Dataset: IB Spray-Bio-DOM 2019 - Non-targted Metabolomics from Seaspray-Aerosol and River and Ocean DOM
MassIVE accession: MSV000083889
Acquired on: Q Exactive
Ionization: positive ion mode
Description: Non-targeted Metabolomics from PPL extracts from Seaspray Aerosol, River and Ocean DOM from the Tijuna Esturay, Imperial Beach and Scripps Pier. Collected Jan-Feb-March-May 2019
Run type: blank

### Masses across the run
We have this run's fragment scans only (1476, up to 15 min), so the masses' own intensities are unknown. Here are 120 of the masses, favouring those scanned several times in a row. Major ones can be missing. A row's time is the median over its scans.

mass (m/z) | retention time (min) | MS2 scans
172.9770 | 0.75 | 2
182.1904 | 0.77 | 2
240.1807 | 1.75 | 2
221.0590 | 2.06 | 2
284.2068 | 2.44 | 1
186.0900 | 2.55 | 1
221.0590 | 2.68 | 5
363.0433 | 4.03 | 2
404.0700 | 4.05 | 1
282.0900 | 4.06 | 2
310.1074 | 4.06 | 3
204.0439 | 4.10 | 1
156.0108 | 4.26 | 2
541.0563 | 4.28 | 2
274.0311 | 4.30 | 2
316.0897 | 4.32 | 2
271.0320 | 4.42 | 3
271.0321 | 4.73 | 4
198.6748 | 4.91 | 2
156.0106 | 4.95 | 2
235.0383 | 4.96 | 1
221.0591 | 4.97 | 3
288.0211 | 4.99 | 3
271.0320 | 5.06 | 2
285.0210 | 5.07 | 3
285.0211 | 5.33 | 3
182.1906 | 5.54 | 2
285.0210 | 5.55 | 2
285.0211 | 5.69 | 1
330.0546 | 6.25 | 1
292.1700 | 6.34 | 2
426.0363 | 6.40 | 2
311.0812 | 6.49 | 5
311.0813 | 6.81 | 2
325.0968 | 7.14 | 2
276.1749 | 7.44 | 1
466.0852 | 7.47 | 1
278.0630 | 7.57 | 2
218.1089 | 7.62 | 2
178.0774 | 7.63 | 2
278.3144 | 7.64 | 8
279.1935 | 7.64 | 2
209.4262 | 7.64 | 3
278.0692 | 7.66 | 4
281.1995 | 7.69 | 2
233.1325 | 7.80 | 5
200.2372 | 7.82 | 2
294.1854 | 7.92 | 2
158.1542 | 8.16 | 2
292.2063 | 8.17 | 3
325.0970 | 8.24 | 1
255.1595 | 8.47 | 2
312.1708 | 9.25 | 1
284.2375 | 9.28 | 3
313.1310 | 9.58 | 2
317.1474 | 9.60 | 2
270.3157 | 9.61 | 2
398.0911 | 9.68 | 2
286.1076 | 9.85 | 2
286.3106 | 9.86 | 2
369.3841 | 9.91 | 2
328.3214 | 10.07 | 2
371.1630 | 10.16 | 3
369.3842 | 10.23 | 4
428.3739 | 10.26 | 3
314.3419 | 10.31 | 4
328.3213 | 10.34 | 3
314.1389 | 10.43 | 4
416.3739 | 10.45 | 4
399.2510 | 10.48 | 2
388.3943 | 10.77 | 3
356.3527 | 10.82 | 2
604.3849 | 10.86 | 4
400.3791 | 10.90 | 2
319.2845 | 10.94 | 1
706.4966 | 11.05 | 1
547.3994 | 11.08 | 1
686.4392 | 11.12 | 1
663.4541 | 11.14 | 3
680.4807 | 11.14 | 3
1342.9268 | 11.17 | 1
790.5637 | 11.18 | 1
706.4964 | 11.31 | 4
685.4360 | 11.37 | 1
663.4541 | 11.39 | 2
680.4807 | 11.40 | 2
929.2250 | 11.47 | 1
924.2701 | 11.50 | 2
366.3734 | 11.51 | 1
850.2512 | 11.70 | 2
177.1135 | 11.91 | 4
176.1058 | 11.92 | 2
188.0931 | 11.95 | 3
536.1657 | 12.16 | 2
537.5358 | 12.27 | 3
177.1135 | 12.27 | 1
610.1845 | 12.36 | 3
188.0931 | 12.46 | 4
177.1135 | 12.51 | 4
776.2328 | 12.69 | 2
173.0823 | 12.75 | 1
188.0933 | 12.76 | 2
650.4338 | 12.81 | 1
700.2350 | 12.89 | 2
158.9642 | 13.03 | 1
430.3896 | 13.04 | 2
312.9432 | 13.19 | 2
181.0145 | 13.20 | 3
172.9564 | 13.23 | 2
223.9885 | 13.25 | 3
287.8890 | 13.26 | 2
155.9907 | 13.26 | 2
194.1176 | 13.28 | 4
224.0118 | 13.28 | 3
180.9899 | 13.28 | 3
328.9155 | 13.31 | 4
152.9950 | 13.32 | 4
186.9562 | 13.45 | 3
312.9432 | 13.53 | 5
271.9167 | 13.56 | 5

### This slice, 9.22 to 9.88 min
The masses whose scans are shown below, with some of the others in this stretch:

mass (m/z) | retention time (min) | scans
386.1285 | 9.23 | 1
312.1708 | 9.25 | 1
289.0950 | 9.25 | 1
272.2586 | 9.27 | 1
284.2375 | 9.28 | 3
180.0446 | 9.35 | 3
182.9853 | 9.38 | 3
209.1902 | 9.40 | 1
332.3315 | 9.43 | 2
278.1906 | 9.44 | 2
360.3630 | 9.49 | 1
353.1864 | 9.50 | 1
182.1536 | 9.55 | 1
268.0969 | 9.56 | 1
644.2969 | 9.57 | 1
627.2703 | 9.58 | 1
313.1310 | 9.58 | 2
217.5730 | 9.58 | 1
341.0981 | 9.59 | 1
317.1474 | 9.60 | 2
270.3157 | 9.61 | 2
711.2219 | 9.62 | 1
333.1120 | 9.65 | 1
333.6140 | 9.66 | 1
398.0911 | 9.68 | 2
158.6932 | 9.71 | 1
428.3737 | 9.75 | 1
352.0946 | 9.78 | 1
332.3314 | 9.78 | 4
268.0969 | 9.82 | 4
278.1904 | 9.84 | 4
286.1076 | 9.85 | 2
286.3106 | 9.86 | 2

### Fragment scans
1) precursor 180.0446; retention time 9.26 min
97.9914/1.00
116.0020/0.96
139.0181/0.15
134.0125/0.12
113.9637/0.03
Likely calcium adduct ion: CaC6H10N3O+.

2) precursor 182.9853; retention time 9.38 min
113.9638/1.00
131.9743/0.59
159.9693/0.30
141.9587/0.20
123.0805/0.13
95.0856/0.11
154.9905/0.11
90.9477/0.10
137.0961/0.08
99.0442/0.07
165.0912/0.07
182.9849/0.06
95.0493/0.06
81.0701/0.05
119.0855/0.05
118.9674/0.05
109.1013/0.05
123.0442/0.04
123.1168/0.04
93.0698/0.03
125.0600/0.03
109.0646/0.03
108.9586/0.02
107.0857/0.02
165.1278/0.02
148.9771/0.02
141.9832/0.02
Likely iron adduct ion: FeC5H7N2O2+. A better scan would help confirm this.

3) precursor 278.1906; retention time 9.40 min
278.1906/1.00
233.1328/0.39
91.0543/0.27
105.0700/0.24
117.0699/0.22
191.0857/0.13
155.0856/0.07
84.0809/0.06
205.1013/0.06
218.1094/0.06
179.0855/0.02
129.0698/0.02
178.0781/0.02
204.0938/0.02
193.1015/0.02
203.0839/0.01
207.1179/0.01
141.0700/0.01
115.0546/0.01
[M+H]+ of Amitriptyline (C20H23N); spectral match. CN(C)CCC=C1c2ccccc2CCc2ccccc21. Class: Dibenzocycloheptenes.
Annotated peaks:
  278.1906 C20H24N+ precursor
  233.1328 C18H17+
  218.1094 C17H14+•
  207.1179 C16H15+ from *C=C1c2ccccc2CCc2ccccc21
  205.1013 C16H13+ from *C=C1c2ccccc2CCc2ccccc21
  193.1015 C15H13+
  191.0857 C15H11+
  179.0855 C14H11+
  155.0856 C12H11+
  141.0700 C11H9+
  129.0698 C10H9+
  117.0699 C9H9+
  115.0546 C9H7+
  105.0700 C8H9+
  91.0543 C7H7+ benzyl/tropylium
  84.0809 C5H10N+

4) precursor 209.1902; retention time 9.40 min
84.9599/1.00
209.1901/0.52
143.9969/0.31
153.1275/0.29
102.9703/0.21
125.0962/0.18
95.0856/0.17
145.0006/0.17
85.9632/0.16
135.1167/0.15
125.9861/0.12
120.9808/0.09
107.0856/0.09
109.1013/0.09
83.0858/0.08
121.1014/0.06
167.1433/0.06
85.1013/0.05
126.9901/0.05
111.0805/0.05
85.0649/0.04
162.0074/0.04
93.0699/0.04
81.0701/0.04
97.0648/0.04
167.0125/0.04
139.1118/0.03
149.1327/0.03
Composition C14H25O+; not identified further. Much of the strong signal is not assigned to this ion.

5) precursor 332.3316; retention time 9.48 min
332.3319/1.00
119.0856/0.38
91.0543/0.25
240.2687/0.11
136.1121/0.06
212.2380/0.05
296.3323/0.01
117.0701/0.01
Best ion formula, uncertain: C23H42N+.
Annotated peaks:
  332.3319 C23H42N+ precursor
  240.2687 C16H34N+
  212.2380 C14H30N+
  136.1121 C9H14N+
  119.0856 C9H11+
  91.0543 C7H7+

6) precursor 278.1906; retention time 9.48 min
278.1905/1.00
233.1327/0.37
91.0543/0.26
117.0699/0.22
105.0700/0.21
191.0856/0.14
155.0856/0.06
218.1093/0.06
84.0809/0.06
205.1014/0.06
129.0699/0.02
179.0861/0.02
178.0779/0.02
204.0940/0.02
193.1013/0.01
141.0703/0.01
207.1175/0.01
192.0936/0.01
Amitriptyline, C20H23N, [M+H]+, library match (level 2). SMILES CN(C)CCC=C1c2ccccc2CCc2ccccc21. Class: Dibenzocycloheptenes.
Annotated peaks:
  278.1905 C20H24N+ precursor
  233.1327 C18H17+
  218.1093 C17H14+•
  207.1175 C16H15+ from *C=C1c2ccccc2CCc2ccccc21
  205.1014 C16H13+ from *C=C1c2ccccc2CCc2ccccc21
  193.1013 C15H13+
  191.0856 C15H11+
  179.0861 C14H11+
  155.0856 C12H11+
  141.0703 C11H9+
  129.0699 C10H9+
  117.0699 C9H9+
  105.0700 C8H9+
  91.0543 C7H7+ benzyl/tropylium
  84.0809 C5H10N+

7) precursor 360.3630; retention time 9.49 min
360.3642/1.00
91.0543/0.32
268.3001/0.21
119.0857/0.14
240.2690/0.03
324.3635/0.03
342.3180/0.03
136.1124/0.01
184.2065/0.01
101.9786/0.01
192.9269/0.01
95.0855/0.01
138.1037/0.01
Composition C25H46N+; not identified further. Likely class: Benzene and substituted derivatives.
Annotated peaks:
  360.3642 C25H46N+ precursor
  268.3001 C18H38N+
  240.2690 C16H34N+
  119.0857 C9H11+
  91.0543 C7H7+

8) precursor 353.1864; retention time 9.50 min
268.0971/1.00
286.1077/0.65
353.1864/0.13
Likely O=C(c1cc2cc3c4c(c2oc1=O)CCCN4CCC3)N1CCCCC1 (C21H24N2O3, [M+H]+). Likely class: Coumarins and derivatives.
Annotated peaks:
  353.1864 C21H25N2O3+ precursor
  268.0971 C16H14NO3+ from *C(=O)c1cc2cc3c4c(c2oc1=O)CCCN4CCC3
Structure candidates for C21H24N2O3 [M+H]+, most likely first:
  O=C(c1cc2cc3c4c(c2oc1=O)CCCN4CCC3)N1CCCCC1: 74%
  something else: 26%

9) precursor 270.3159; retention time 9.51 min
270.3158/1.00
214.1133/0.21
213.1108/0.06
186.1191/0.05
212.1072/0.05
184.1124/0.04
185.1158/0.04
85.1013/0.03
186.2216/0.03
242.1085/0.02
Composition C18H40N+; not identified further. A better scan would help confirm this.

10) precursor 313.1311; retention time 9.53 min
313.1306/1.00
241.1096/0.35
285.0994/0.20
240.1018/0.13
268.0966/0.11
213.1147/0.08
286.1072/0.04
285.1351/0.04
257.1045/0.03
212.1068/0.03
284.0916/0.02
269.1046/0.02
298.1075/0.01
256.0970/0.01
Mass differences fit CO to 285.1351, C2H4 to 285.0994. No confident formula. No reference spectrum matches.

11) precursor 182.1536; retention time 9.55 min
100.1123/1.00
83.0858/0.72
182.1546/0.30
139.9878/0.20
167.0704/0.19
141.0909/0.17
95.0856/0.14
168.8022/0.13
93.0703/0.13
Best ion formula, uncertain: C11H20NO+.
Annotated peaks:
  182.1546 C11H20NO+ precursor
  100.1123 C6H14N+
  95.0856 C7H11+
  93.0703 C7H9+
  83.0858 C6H11+

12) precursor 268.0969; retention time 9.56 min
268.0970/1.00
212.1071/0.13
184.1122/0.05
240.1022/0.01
Composition C16H14NO3+; not identified further. Likely class: Coumarins and derivatives.
Annotated peaks:
  268.0970 C16H14NO3+ precursor
  240.1022 C15H14NO2+
  212.1071 C14H14NO+
  184.1122 C13H14N+

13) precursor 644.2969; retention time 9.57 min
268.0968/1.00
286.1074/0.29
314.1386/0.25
Likely Coumarin 314, CCOC(=O)c1cc2cc3c4c(c2oc1=O)CCCN4CCC3 (C18H19NO4, [2M+NH4]+). This ion alone may not settle the call.
Annotated peaks:
  314.1386 C18H20NO4+
  286.1074 C16H16NO4+ from *OC(=O)c1cc2cc3c4c(c2oc1=O)CCCN4CCC3
  268.0968 C16H14NO3+ from *C(=O)c1cc2cc3c4c(c2oc1=O)CCCN4CCC3

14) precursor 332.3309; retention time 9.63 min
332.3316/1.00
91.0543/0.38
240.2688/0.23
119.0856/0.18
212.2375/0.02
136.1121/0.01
[M]+ of C23H42N: Benzyl-dimethyl-tetradecylammonium, CCCCCCCCCCCCCC[N+](C)(C)Cc1ccccc1, or an isomer much like it. Likely class: Benzene and substituted derivatives.
Annotated peaks:
  332.3316 C23H42N+ precursor
  240.2688 C16H34N+
  212.2375 C14H30N+
  119.0856 C9H11+
  91.0543 C7H7+

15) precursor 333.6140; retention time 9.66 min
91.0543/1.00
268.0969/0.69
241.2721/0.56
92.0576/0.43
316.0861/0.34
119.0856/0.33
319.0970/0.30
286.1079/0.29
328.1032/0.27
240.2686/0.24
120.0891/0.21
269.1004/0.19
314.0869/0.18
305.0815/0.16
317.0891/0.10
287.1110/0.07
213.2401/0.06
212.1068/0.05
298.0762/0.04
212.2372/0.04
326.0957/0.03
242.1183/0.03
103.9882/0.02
By mass alone: 119.0856 C9H11+, 91.0543 C7H7+. No confident formula. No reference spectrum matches.

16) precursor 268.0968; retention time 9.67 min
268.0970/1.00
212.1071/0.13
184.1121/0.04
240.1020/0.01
Composition C16H14NO3+; not identified further. Likely class: Coumarins and derivatives.
Annotated peaks:
  268.0970 C16H14NO3+ precursor
  240.1020 C15H14NO2+
  212.1071 C14H14NO+
  184.1121 C13H14N+

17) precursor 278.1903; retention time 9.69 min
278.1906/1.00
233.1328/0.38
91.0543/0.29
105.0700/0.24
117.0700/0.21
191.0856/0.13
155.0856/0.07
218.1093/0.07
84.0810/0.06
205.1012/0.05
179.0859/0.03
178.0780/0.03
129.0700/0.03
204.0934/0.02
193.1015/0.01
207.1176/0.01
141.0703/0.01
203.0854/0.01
Putatively Amitriptyline (C20H23N, [M+H]+): CN(C)CCC=C1c2ccccc2CCc2ccccc21. Compound class: Benzenoids / Dibenzocycloheptenes.
Annotated peaks:
  278.1906 C20H24N+ precursor
  233.1328 C18H17+
  218.1093 C17H14+•
  207.1176 C16H15+ from *C=C1c2ccccc2CCc2ccccc21
  205.1012 C16H13+ from *C=C1c2ccccc2CCc2ccccc21
  193.1015 C15H13+
  191.0856 C15H11+
  179.0859 C14H11+
  155.0856 C12H11+
  141.0703 C11H9+
  129.0700 C10H9+
  117.0700 C9H9+
  105.0700 C8H9+
  91.0543 C7H7+ benzyl/tropylium
  84.0810 C5H10N+

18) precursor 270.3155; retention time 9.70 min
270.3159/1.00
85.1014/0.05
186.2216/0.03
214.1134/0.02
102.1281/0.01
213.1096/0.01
Composition C18H40N+; not identified further. Likely class: Organonitrogen compounds.
Annotated peaks:
  270.3159 C18H40N+ precursor
  186.2216 C12H28N+
  102.1281 C6H16N+
  85.1014 C6H13+

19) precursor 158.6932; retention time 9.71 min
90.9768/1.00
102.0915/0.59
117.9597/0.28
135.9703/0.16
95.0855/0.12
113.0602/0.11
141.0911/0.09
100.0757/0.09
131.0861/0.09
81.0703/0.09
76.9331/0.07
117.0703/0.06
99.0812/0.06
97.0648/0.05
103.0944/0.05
Likely inorganic or metal-containing ion.

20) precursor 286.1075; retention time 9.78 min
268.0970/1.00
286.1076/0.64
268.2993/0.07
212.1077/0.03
Likely Coumarin 343, O=C(O)c1cc2cc3c4c(c2oc1=O)CCCN4CCC3 (C16H15NO4, [M+H]+). Likely class: Coumarins and derivatives.
Annotated peaks:
  286.1076 C16H16NO4+ precursor
  268.0970 C16H14NO3+
Structure candidates for C16H15NO4 [M+H]+, most likely first:
  Coumarin 343, O=C(O)c1cc2cc3c4c(c2oc1=O)CCCN4CCC3: 81%
  something else: 19%

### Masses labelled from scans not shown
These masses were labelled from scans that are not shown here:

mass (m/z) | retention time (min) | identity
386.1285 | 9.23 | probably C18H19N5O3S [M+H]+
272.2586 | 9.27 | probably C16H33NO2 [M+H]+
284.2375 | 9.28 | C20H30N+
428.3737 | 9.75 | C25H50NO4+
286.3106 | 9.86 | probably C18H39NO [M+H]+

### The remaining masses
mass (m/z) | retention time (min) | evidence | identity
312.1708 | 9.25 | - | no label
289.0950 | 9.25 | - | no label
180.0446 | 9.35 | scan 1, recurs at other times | probably a calcium adduct ion (perhaps background, or a peak's tail)
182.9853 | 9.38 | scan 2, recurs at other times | probably an iron adduct ion (perhaps background, or a peak's tail)
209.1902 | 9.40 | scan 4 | probably C14H25O+ (the spectrum may be mixed)
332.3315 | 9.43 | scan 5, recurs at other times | tentatively C23H42N+ (perhaps background, or a peak's tail)
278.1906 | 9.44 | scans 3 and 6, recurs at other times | putatively Amitriptyline, C20H23N [M+H]+ (perhaps background, or a peak's tail)
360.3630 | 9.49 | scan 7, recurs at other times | C25H46N+ (perhaps background, or a peak's tail)
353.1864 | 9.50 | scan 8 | likely O=C(c1cc2cc3c4c(c2oc1=O)CCCN4CCC3)N1CCCCC1, C21H24N2O3 [M+H]+
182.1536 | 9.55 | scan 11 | tentatively C11H20NO+
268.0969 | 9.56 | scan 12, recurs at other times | C16H14NO3+ (perhaps background, or a peak's tail)
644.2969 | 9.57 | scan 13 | likely Coumarin 314, C18H19NO4 [2M+NH4]+, usually a lab contaminant
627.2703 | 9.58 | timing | probably [2M+H]+ of the molecule that gives 644.2969 (likely Coumarin 314), usually a lab contaminant
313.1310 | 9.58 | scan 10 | no label
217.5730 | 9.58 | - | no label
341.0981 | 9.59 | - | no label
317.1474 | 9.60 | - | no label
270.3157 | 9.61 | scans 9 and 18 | probably C18H40N+
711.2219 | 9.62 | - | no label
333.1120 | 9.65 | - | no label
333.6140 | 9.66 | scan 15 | no label
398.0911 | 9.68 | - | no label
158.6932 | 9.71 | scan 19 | probably an inorganic or metal-containing ion
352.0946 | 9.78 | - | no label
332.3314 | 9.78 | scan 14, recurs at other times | Benzyl-dimethyl-tetradecylammonium or an isomer, C23H42N [M]+, usually a lab contaminant (perhaps background, or a peak's tail)
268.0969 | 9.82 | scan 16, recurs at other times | C16H14NO3+ (perhaps background, or a peak's tail)
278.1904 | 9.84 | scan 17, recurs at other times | putatively Amitriptyline, C20H23N [M+H]+ (perhaps background, or a peak's tail)
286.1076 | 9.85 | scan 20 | likely Coumarin 343, C16H15NO4 [M+H]+, usually a lab contaminant

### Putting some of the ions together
- At 9.57 min, 2 masses probably come from one molecule, likely Coumarin 314 (C18H19NO4), usually a lab contaminant: 644.2969 [2M+NH4]+ and 627.2703 [2M+H]+.